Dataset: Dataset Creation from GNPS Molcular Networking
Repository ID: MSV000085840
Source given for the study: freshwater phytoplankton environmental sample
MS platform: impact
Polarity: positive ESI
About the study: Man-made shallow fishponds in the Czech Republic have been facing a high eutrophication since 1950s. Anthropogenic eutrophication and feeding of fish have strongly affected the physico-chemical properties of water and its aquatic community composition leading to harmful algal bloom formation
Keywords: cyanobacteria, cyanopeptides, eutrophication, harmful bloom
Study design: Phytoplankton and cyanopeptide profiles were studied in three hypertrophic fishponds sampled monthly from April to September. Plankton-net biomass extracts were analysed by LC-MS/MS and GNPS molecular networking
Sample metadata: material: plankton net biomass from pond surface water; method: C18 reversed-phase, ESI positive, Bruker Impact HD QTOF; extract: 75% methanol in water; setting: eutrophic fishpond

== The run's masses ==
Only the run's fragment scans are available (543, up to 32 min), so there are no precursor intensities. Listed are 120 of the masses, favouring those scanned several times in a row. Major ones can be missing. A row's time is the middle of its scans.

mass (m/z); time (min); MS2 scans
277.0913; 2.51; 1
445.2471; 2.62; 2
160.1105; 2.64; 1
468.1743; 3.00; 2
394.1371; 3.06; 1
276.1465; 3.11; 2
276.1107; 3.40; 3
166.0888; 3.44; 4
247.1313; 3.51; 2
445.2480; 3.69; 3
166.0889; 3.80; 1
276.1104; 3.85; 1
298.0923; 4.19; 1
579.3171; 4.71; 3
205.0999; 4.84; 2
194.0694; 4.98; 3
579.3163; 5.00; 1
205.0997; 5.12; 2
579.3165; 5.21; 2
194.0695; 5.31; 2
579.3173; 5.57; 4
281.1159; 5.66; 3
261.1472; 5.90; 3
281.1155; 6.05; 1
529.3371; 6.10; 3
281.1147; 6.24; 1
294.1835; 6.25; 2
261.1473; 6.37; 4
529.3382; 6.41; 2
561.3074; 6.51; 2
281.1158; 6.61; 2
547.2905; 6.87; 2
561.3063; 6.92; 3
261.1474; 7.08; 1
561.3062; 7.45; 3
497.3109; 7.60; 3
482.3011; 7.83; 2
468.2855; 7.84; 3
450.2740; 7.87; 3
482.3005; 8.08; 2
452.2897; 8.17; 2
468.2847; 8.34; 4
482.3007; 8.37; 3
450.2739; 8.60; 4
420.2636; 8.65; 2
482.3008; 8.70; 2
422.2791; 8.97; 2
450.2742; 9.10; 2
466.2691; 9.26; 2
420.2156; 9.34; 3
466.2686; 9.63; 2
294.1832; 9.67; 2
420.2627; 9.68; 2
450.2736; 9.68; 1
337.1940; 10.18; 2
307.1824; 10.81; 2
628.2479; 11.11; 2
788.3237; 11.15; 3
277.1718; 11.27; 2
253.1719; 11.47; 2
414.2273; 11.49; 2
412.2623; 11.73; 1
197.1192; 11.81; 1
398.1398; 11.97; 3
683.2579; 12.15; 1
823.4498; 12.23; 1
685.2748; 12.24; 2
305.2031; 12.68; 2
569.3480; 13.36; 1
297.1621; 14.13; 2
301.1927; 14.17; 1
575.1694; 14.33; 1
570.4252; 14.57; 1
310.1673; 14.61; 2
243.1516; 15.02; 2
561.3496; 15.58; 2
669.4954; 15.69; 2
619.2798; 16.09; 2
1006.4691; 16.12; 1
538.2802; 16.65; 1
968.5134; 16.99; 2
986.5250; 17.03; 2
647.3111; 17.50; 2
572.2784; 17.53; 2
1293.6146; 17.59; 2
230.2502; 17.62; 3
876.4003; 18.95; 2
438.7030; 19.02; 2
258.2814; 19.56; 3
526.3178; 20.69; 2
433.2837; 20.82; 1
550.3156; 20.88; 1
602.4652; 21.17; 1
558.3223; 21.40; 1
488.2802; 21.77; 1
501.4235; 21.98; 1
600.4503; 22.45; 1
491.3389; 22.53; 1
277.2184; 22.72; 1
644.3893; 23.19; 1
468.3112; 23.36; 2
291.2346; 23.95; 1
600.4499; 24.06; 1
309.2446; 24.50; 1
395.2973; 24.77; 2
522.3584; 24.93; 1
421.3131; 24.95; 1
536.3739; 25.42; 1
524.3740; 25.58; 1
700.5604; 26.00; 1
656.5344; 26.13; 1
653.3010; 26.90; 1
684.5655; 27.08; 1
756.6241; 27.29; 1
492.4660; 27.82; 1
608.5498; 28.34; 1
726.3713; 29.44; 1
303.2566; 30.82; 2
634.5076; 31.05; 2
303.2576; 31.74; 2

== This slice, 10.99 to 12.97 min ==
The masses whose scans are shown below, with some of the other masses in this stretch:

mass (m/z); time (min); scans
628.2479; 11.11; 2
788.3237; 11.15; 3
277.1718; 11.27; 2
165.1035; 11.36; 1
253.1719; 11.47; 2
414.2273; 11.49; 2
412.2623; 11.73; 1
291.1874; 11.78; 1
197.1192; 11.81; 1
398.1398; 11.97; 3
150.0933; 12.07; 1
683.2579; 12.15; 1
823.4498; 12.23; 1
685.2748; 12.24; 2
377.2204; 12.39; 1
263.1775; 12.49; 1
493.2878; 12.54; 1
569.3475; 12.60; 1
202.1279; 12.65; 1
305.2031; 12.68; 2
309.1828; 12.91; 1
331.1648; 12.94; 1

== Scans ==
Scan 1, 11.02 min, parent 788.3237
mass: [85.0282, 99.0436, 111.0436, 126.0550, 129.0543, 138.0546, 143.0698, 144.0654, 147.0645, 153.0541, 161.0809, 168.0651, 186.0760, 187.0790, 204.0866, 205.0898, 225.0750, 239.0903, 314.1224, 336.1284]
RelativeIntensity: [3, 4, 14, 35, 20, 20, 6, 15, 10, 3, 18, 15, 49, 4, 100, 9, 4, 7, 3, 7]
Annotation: Ion formula probably C32H54NO21+. Estimated probability 0.81. Likely class: Organooxygen compounds.
Annotated peaks: 336.1284 C13H22NO9+; 239.0903 C12H15O5+; 204.0866 C8H14NO5+; 186.0760 C8H12NO4+; 168.0651 C8H10NO3+; 161.0809 C7H13O4+; 147.0645 C6H11O4+; 144.0654 C6H10NO3+; 143.0698 C7H11O3+; 138.0546 C7H8NO2+; 129.0543 C6H9O3+; 126.0550 C6H8NO2+; 111.0436 C6H7O2+

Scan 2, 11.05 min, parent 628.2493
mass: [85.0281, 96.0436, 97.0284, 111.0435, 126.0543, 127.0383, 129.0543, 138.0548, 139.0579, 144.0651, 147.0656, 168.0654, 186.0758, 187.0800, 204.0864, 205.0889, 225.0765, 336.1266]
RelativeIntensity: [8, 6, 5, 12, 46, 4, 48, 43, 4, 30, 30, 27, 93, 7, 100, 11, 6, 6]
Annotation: Level 3: related to the [M+H-H2O]+ ion of Glycan Le-b Tetra, CC(=O)NC1C(O)OC(CO)C(OC2OC(C)C(O)C(O)C2O)C1OC1OC(CO)C(O)C(O)C1OC1OC(C)C(O)C(O)C1O, with -CH2O (-30.0106 Da). 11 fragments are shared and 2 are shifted. Ion formula C25H42NO17+. The formula is firmer than the structure.
Annotated peaks: 204.0864 C8H14NO5+; 186.0758 C8H12NO4+; 168.0654 C8H10NO3+; 147.0656 C6H11O4+; 144.0651 C6H10NO3+; 138.0548 C7H8NO2+; 129.0543 C6H9O3+; 127.0383 C6H7O3+; 126.0543 C6H8NO2+; 111.0435 C6H7O2+; 97.0284 C5H5O2+; 96.0436 C5H6NO+; 85.0281 C4H5O2+

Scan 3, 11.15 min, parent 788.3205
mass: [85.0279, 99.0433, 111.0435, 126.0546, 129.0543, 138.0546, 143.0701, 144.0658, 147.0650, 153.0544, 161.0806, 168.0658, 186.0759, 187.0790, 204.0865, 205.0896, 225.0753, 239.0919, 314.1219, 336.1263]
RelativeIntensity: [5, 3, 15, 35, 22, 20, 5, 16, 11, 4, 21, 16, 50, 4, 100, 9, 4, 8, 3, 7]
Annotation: Ion formula probably C32H54NO21+. Estimated probability 0.81. Likely class: Organooxygen compounds.
Annotated peaks: 239.0919 C12H15O5+; 204.0865 C8H14NO5+; 186.0759 C8H12NO4+; 168.0658 C8H10NO3+; 161.0806 C7H13O4+; 147.0650 C6H11O4+; 144.0658 C6H10NO3+; 143.0701 C7H11O3+; 138.0546 C7H8NO2+; 129.0543 C6H9O3+; 126.0546 C6H8NO2+; 111.0435 C6H7O2+; 85.0279 C4H5O2+

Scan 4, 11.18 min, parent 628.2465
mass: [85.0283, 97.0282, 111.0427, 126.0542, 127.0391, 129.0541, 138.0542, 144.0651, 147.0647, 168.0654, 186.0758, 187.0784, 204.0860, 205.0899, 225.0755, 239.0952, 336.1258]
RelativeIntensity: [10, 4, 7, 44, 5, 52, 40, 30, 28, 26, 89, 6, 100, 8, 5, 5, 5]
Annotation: The ion is C25H42NO17+. Estimated probability 0.99. Likely class: Organooxygen compounds.
Annotated peaks: 225.0755 C11H13O5+; 204.0860 C8H14NO5+; 186.0758 C8H12NO4+; 168.0654 C8H10NO3+; 147.0647 C6H11O4+; 144.0651 C6H10NO3+; 138.0542 C7H8NO2+; 129.0541 C6H9O3+; 127.0391 C6H7O3+; 126.0542 C6H8NO2+; 97.0282 C5H5O2+; 85.0283 C4H5O2+

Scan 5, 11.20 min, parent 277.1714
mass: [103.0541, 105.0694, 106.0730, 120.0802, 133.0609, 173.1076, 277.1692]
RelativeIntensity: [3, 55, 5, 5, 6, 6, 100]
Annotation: The ion is C19H21N2+. Estimated probability 0.99.
Annotated peaks: 277.1692 C19H21N2+ (precursor); 173.1076 C11H13N2+; 120.0802 C8H10N+; 105.0694 C8H9+; 103.0541 C8H7+

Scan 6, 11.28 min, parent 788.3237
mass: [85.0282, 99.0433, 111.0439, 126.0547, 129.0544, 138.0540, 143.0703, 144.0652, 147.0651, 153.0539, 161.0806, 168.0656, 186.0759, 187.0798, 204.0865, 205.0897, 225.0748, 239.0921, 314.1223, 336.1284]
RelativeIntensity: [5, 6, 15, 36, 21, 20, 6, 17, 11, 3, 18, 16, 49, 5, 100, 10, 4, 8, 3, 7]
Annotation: Ion formula probably C32H54NO21+. Estimated probability 0.81. Likely class: Organooxygen compounds.
Annotated peaks: 336.1284 C13H22NO9+; 239.0921 C12H15O5+; 225.0748 C11H13O5+; 204.0865 C8H14NO5+; 186.0759 C8H12NO4+; 168.0656 C8H10NO3+; 161.0806 C7H13O4+; 147.0651 C6H11O4+; 144.0652 C6H10NO3+; 143.0703 C7H11O3+; 138.0540 C7H8NO2+; 129.0544 C6H9O3+; 126.0547 C6H8NO2+; 111.0439 C6H7O2+; 99.0433 C5H7O2+; 85.0282 C4H5O2+

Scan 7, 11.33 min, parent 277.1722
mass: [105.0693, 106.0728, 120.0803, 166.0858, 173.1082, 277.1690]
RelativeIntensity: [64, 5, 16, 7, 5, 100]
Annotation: Ion formula probably C19H21N2+. Estimated probability 0.87.
Annotated peaks: 277.1690 C19H21N2+ (precursor); 173.1082 C11H13N2+; 120.0803 C8H10N+; 105.0693 C8H9+

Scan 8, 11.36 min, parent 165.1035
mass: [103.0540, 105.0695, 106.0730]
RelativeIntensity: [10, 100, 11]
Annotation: Ion C9H13N2O+, likely [M+H]+ of C9H12N2O; structure open. Estimated probability 0.97. Likely class: Benzene and substituted derivatives.
Annotated peaks: 105.0695 C8H9+ (loss of CH4N2O); 103.0540 C8H7+ (loss of CH6N2O)
Possible structures for C9H12N2O [M+H]+ (probability): O=CNNCCc1ccccc1 (in silico), p=0.13; Phenethylurea, NC(=O)NCCc1ccccc1, p=0.09; N-amino-N-(2-phenylethyl)formamide, NN(C=O)CCc1ccccc1, p=0.05; N-methyl-N-(2-phenylethyl)nitrous amide, CN(CCc1ccccc1)N=O, p=0.03; other, p=0.70

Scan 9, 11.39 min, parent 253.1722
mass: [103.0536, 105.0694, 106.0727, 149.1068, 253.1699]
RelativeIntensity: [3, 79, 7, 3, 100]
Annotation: Ion C17H21N2+, likely [M+H]+ of C17H20N2; structure open. Estimated probability 0.76.
Annotated peaks: 253.1699 C17H21N2+ (precursor); 149.1068 C9H13N2+; 105.0694 C8H9+

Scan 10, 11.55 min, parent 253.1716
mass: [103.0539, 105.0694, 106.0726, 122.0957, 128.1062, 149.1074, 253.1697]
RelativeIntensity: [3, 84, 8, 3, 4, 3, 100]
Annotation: Ion C17H21N2+, likely [M+H]+ of C17H20N2; structure open. Estimated probability 0.76.
Annotated peaks: 253.1697 C17H21N2+ (precursor); 149.1074 C9H13N2+; 105.0694 C8H9+

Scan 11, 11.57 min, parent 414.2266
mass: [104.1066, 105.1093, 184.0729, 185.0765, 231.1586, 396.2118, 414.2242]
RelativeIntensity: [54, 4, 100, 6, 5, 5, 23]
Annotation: Tentatively the lipid LPC 9:0;O (C17H36NO8P, [M+H]+). Estimated probability 0.85.
Annotated peaks: 414.2242 C17H37NO8P+ (precursor); 396.2118 C17H35NO7P+ (loss of H2O); 231.1586 C12H23O4+; 184.0729 C5H15NO4P+; 104.1066 C5H14NO+

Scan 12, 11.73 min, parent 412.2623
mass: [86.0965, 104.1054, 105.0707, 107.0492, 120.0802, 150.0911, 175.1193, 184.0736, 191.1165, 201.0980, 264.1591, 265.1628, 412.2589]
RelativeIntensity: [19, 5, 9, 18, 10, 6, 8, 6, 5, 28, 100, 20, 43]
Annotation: Fragments with one fitting formula: 120.0802 C8H10N+, 105.0707 C8H9+, 86.0965 C5H12N+.

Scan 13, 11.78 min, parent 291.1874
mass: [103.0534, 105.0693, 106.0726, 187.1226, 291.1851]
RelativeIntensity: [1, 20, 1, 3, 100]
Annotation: The ion is C20H23N2+. Estimated probability 0.99.
Annotated peaks: 291.1851 C20H23N2+ (precursor); 187.1226 C12H15N2+; 105.0693 C8H9+
Possible structures for C20H22N2 [M+H]+ (probability): 4-phenyl-1-(2-phenylethyl)piperidine-4-carbonitrile, N#CC1(c2ccccc2)CCN(CCc2ccccc2)CC1, p=0.16; other, p=0.84

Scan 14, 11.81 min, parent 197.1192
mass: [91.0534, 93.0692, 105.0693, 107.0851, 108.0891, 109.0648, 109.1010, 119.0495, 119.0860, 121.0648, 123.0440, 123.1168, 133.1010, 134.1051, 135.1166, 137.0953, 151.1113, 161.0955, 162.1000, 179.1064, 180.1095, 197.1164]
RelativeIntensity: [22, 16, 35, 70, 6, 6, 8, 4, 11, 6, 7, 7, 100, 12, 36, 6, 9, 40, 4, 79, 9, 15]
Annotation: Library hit: Loliolide; C11H16O3; [M+H]+; CC1(C)CC(O)CC2(C)OC(=O)C=C12. Class: Organoheterocyclic compounds > Benzofurans.
Annotated peaks: 197.1164 C11H17O3+ (precursor); 179.1064 C11H15O2+ (loss of H2O); 161.0955 C11H13O+ (loss of 2 H2O); 151.1113 C10H15O+ (loss of CH2O2); 137.0953 C9H13O+ (loss of C2H4O2); 135.1166 C10H15+ (loss of CH2O3); 133.1010 C10H13+ (loss of CH2O2 + H2O); 123.1168 C9H15+ (loss of C2H2O3); 123.0440 C7H7O2+ (loss of C4H10O); 121.0648 C8H9O+ (loss of C3H8O2); 119.0860 C9H11+ (loss of C2H6O3); 119.0495 C8H7O+; 109.1010 C8H13+ (loss of C3H4O3); 109.0648 C7H9O+ (loss of C4H8O2); 107.0851 C8H11+ (loss of C3H6O3); 105.0693 C8H9+ (loss of C3H8O3); 93.0692 C7H9+; 91.0534 C7H7+

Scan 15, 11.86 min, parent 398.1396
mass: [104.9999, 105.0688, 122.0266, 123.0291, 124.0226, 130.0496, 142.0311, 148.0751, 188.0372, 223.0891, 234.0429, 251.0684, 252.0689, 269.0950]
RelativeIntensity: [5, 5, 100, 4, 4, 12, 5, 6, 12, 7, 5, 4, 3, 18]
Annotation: Ion C17H24N3O6S+, likely [M+H]+ of C17H23N3O6S; structure open. Estimated probability 0.88. Likely class: Carboxylic acids and derivatives.
Annotated peaks: 269.0950 C12H17N2O3S+; 234.0429 C8H12NO5S+; 223.0891 C11H15N2OS+; 188.0372 C7H10NO3S+; 148.0751 C9H10NO+; 142.0311 C6H8NOS+; 130.0496 C5H8NO3+; 122.0266 C3H8NO2S+; 105.0688 C8H9+; 104.9999 C3H5O2S+
Possible structures for C17H23N3O6S [M+H]+ (probability): NC(CCC(=O)NC(CSC(=O)NCCc1ccccc1)C(=O)O)C(=O)O (in silico), p=0.16; other, p=0.84

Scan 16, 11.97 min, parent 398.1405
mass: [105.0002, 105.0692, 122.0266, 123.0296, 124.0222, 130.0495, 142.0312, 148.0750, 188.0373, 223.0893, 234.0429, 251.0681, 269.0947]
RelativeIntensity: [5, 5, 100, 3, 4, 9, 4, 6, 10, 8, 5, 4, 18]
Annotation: Ion C17H24N3O6S+, likely [M+H]+ of C17H23N3O6S; structure open. Estimated probability 0.88. Likely class: Carboxylic acids and derivatives.
Annotated peaks: 269.0947 C12H17N2O3S+; 234.0429 C8H12NO5S+; 223.0893 C11H15N2OS+; 188.0373 C7H10NO3S+; 148.0750 C9H10NO+; 142.0312 C6H8NOS+; 130.0495 C5H8NO3+; 122.0266 C3H8NO2S+; 105.0692 C8H9+; 105.0002 C3H5O2S+
Possible structures for C17H23N3O6S [M+H]+ (probability): NC(CCC(=O)NC(CSC(=O)NCCc1ccccc1)C(=O)O)C(=O)O (in silico), p=0.16; other, p=0.84

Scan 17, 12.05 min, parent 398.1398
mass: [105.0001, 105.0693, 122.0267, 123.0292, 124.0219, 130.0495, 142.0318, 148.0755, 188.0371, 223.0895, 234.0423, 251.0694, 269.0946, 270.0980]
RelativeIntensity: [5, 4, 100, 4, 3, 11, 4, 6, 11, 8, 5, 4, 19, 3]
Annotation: Ion C17H24N3O6S+, likely [M+H]+ of C17H23N3O6S; structure open. Estimated probability 0.88. Likely class: Carboxylic acids and derivatives.
Annotated peaks: 269.0946 C12H17N2O3S+; 234.0423 C8H12NO5S+; 223.0895 C11H15N2OS+; 188.0371 C7H10NO3S+; 148.0755 C9H10NO+; 142.0318 C6H8NOS+; 130.0495 C5H8NO3+; 122.0267 C3H8NO2S+; 105.0693 C8H9+; 105.0001 C3H5O2S+
Possible structures for C17H23N3O6S [M+H]+ (probability): NC(CCC(=O)NC(CSC(=O)NCCc1ccccc1)C(=O)O)C(=O)O (in silico), p=0.16; other, p=0.84

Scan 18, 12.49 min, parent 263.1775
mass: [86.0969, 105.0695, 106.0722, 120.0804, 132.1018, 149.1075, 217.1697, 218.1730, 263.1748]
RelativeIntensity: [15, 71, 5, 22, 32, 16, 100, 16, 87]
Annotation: Ion C15H23N2O2+, likely [M+H]+ of C15H22N2O2; structure open. Estimated probability 0.92. Likely class: Carboxylic acids and derivatives.
Annotated peaks: 263.1748 C15H23N2O2+ (precursor); 217.1697 C14H21N2+ (loss of CH2O2); 149.1075 C9H13N2+; 132.1018 C6H14NO2+; 120.0804 C8H10N+; 105.0695 C8H9+; 86.0969 C5H12N+

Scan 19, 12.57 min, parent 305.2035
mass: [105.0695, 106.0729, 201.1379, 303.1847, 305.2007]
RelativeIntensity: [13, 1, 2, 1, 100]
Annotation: The ion is C21H25N2+. Estimated probability 1.00.
Annotated peaks: 305.2007 C21H25N2+ (precursor); 201.1379 C13H17N2+; 105.0695 C8H9+

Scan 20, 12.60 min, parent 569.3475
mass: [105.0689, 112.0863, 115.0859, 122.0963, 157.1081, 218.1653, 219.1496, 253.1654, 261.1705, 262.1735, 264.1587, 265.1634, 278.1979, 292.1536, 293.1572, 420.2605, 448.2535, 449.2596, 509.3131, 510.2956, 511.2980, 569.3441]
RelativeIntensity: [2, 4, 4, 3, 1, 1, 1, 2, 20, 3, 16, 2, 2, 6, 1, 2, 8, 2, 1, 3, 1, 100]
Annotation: Fragments with one fitting formula: 122.0963 C8H12N+, 115.0859 C5H11N2O+, 112.0863 C5H10N3+.

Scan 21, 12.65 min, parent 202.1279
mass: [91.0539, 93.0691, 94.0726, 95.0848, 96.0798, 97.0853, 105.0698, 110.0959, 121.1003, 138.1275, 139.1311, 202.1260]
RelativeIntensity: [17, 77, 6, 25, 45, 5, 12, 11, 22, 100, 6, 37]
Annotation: Likely 9-methanesulfinylnonanenitrile, C[S+]([O-])CCCCCCCCC#N (C10H19NOS, [M+H]+). Estimated probability 0.87. Likely class: Sulfoxides.
Annotated peaks: 202.1260 C10H20NOS+ (precursor); 138.1275 C9H16N+ (piece *CCCCCCCCC#N); 121.1003 C9H13+; 110.0959 C7H12N+ (piece *CCCCCCC#N); 105.0698 C8H9+; 96.0798 C6H10N+ (piece *CCCCCC#N); 95.0848 C7H11+; 93.0691 C7H9+; 91.0539 C7H7+
Possible structures for C10H19NOS [M+H]+ (probability): 9-methanesulfinylnonanenitrile, C[S+]([O-])CCCCCCCCC#N, p=0.87; other, p=0.13

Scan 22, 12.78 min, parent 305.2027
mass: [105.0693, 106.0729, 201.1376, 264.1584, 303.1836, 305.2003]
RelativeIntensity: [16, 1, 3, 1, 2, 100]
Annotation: The ion is C21H25N2+. Estimated probability 1.00.
Annotated peaks: 305.2003 C21H25N2+ (precursor); 201.1376 C13H17N2+; 105.0693 C8H9+

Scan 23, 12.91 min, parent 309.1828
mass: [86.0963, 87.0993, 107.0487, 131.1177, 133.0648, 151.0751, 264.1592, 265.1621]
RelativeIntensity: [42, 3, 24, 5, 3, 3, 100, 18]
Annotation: Ion C16H25N2O4+, likely [M+H]+ of C16H24N2O4; structure open. Estimated probability 0.81.
Annotated peaks: 264.1592 C15H22NO3+ (loss of CH3NO); 131.1177 C6H15N2O+; 107.0487 C7H7O+; 86.0963 C5H12N+

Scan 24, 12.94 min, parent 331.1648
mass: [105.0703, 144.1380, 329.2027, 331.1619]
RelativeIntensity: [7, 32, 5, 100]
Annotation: Comes out with scan 23, and the two masses fit one molecule, C16H24N2O4, as [M+H]+ there and [M+Na]+ here. That would make the ion C16H24N2NaO4+.
Annotated peaks: 331.1619 C16H24N2NaO4+ (precursor); 144.1380 C8H18NO+; 105.0703 C8H9+

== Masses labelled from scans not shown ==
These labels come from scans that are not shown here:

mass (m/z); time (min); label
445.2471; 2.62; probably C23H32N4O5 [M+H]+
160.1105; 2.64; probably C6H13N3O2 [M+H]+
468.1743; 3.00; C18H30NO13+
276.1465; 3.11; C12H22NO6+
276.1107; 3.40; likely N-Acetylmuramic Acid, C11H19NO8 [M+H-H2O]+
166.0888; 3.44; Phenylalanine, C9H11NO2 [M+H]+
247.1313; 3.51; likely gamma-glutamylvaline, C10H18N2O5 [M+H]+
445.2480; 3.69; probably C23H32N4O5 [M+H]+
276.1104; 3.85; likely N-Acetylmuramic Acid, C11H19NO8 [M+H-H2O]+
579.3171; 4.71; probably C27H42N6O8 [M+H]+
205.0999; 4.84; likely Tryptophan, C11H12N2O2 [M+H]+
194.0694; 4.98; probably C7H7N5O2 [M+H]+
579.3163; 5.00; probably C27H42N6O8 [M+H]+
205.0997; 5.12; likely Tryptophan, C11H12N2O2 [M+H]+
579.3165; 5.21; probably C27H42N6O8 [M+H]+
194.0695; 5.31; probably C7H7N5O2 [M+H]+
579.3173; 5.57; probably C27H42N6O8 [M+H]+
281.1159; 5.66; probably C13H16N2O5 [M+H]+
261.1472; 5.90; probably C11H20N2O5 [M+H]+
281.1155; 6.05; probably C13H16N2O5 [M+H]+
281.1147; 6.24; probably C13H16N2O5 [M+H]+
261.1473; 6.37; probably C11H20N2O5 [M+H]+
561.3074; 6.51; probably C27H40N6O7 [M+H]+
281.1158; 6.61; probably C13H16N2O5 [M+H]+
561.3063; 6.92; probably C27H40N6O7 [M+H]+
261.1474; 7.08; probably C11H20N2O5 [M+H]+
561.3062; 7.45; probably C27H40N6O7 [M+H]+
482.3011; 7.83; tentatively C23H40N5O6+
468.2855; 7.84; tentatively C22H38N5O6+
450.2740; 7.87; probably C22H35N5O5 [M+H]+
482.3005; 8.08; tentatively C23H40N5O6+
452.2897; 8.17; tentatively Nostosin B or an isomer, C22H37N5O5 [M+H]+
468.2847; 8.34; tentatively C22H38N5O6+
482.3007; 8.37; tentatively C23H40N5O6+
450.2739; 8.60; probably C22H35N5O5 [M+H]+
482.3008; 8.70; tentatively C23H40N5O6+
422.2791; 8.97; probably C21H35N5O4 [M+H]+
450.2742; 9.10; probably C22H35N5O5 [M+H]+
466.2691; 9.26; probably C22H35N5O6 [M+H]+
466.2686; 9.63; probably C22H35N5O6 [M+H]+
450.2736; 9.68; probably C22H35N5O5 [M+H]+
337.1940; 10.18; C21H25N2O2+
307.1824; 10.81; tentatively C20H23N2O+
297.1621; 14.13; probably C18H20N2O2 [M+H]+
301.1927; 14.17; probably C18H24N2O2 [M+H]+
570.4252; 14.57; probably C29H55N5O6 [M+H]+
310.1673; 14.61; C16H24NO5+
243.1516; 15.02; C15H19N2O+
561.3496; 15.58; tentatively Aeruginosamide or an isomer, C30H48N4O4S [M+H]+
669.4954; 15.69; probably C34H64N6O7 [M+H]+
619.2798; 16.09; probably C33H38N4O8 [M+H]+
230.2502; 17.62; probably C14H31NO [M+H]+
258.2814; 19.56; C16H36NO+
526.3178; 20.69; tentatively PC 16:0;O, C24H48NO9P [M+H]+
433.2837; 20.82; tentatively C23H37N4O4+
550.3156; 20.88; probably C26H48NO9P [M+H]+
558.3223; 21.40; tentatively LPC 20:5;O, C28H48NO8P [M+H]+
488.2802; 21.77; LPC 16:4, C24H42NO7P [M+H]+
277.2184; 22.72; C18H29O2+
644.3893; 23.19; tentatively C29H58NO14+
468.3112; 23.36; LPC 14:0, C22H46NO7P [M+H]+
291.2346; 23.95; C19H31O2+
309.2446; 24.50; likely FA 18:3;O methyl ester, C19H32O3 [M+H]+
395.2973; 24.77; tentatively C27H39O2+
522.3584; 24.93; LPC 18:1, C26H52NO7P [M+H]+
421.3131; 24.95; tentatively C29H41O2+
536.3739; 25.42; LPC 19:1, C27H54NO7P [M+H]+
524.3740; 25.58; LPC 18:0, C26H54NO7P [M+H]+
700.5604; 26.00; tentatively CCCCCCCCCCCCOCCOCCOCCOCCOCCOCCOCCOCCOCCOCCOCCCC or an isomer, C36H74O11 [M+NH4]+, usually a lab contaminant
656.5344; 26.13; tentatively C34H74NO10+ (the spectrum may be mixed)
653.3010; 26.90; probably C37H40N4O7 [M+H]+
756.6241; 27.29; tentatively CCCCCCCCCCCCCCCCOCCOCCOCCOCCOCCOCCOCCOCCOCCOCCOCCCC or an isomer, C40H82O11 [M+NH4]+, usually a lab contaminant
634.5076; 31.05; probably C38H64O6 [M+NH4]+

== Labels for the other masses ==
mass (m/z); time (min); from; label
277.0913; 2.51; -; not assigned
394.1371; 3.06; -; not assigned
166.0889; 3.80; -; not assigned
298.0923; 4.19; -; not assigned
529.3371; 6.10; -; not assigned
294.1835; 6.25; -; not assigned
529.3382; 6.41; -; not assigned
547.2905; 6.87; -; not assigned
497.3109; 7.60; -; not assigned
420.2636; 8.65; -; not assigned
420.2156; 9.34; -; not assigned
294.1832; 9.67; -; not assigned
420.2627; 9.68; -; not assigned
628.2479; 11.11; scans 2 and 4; C25H42NO17+
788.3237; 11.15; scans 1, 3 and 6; tentatively C32H54NO21+
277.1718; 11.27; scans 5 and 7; C19H21N2+
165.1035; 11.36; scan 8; probably C9H12N2O [M+H]+
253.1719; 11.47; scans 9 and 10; probably C17H20N2 [M+H]+
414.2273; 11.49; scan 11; tentatively LPC 9:0;O, C17H36NO8P [M+H]+
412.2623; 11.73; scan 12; not assigned
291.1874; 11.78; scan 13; C20H23N2+
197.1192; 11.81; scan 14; putatively Loliolide, C11H16O3 [M+H]+
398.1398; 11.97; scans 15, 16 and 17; probably C17H23N3O6S [M+H]+
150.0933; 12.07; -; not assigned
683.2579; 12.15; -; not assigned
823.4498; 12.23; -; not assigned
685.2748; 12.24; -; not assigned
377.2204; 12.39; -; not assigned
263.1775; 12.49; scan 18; probably C15H22N2O2 [M+H]+
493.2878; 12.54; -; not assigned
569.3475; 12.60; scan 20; not assigned
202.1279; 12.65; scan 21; likely 9-methanesulfinylnonanenitrile, C10H19NOS [M+H]+
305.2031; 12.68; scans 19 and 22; C21H25N2+
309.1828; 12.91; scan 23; probably C16H24N2O4 [M+H]+
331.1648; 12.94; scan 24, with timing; probably [M+Na]+ of the molecule that gives 309.1828 (C16H24N2O4)
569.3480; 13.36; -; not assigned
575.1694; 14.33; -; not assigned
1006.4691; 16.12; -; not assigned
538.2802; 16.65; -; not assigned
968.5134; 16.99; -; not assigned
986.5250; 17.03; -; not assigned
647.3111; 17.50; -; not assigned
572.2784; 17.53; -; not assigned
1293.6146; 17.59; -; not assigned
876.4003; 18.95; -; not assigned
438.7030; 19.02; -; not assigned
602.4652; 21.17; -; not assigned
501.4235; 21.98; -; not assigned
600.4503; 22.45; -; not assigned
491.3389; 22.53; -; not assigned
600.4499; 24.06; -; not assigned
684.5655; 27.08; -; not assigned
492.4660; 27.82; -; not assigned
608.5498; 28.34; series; probably an ethoxylated polymer, in a series with steps of C2H4O
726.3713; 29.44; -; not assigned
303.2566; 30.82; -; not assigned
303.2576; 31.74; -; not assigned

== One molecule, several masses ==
- At 12.91 min, 2 masses probably come from one molecule, C16H24N2O4: 309.1828 [M+H]+ and 331.1648 [M+Na]+.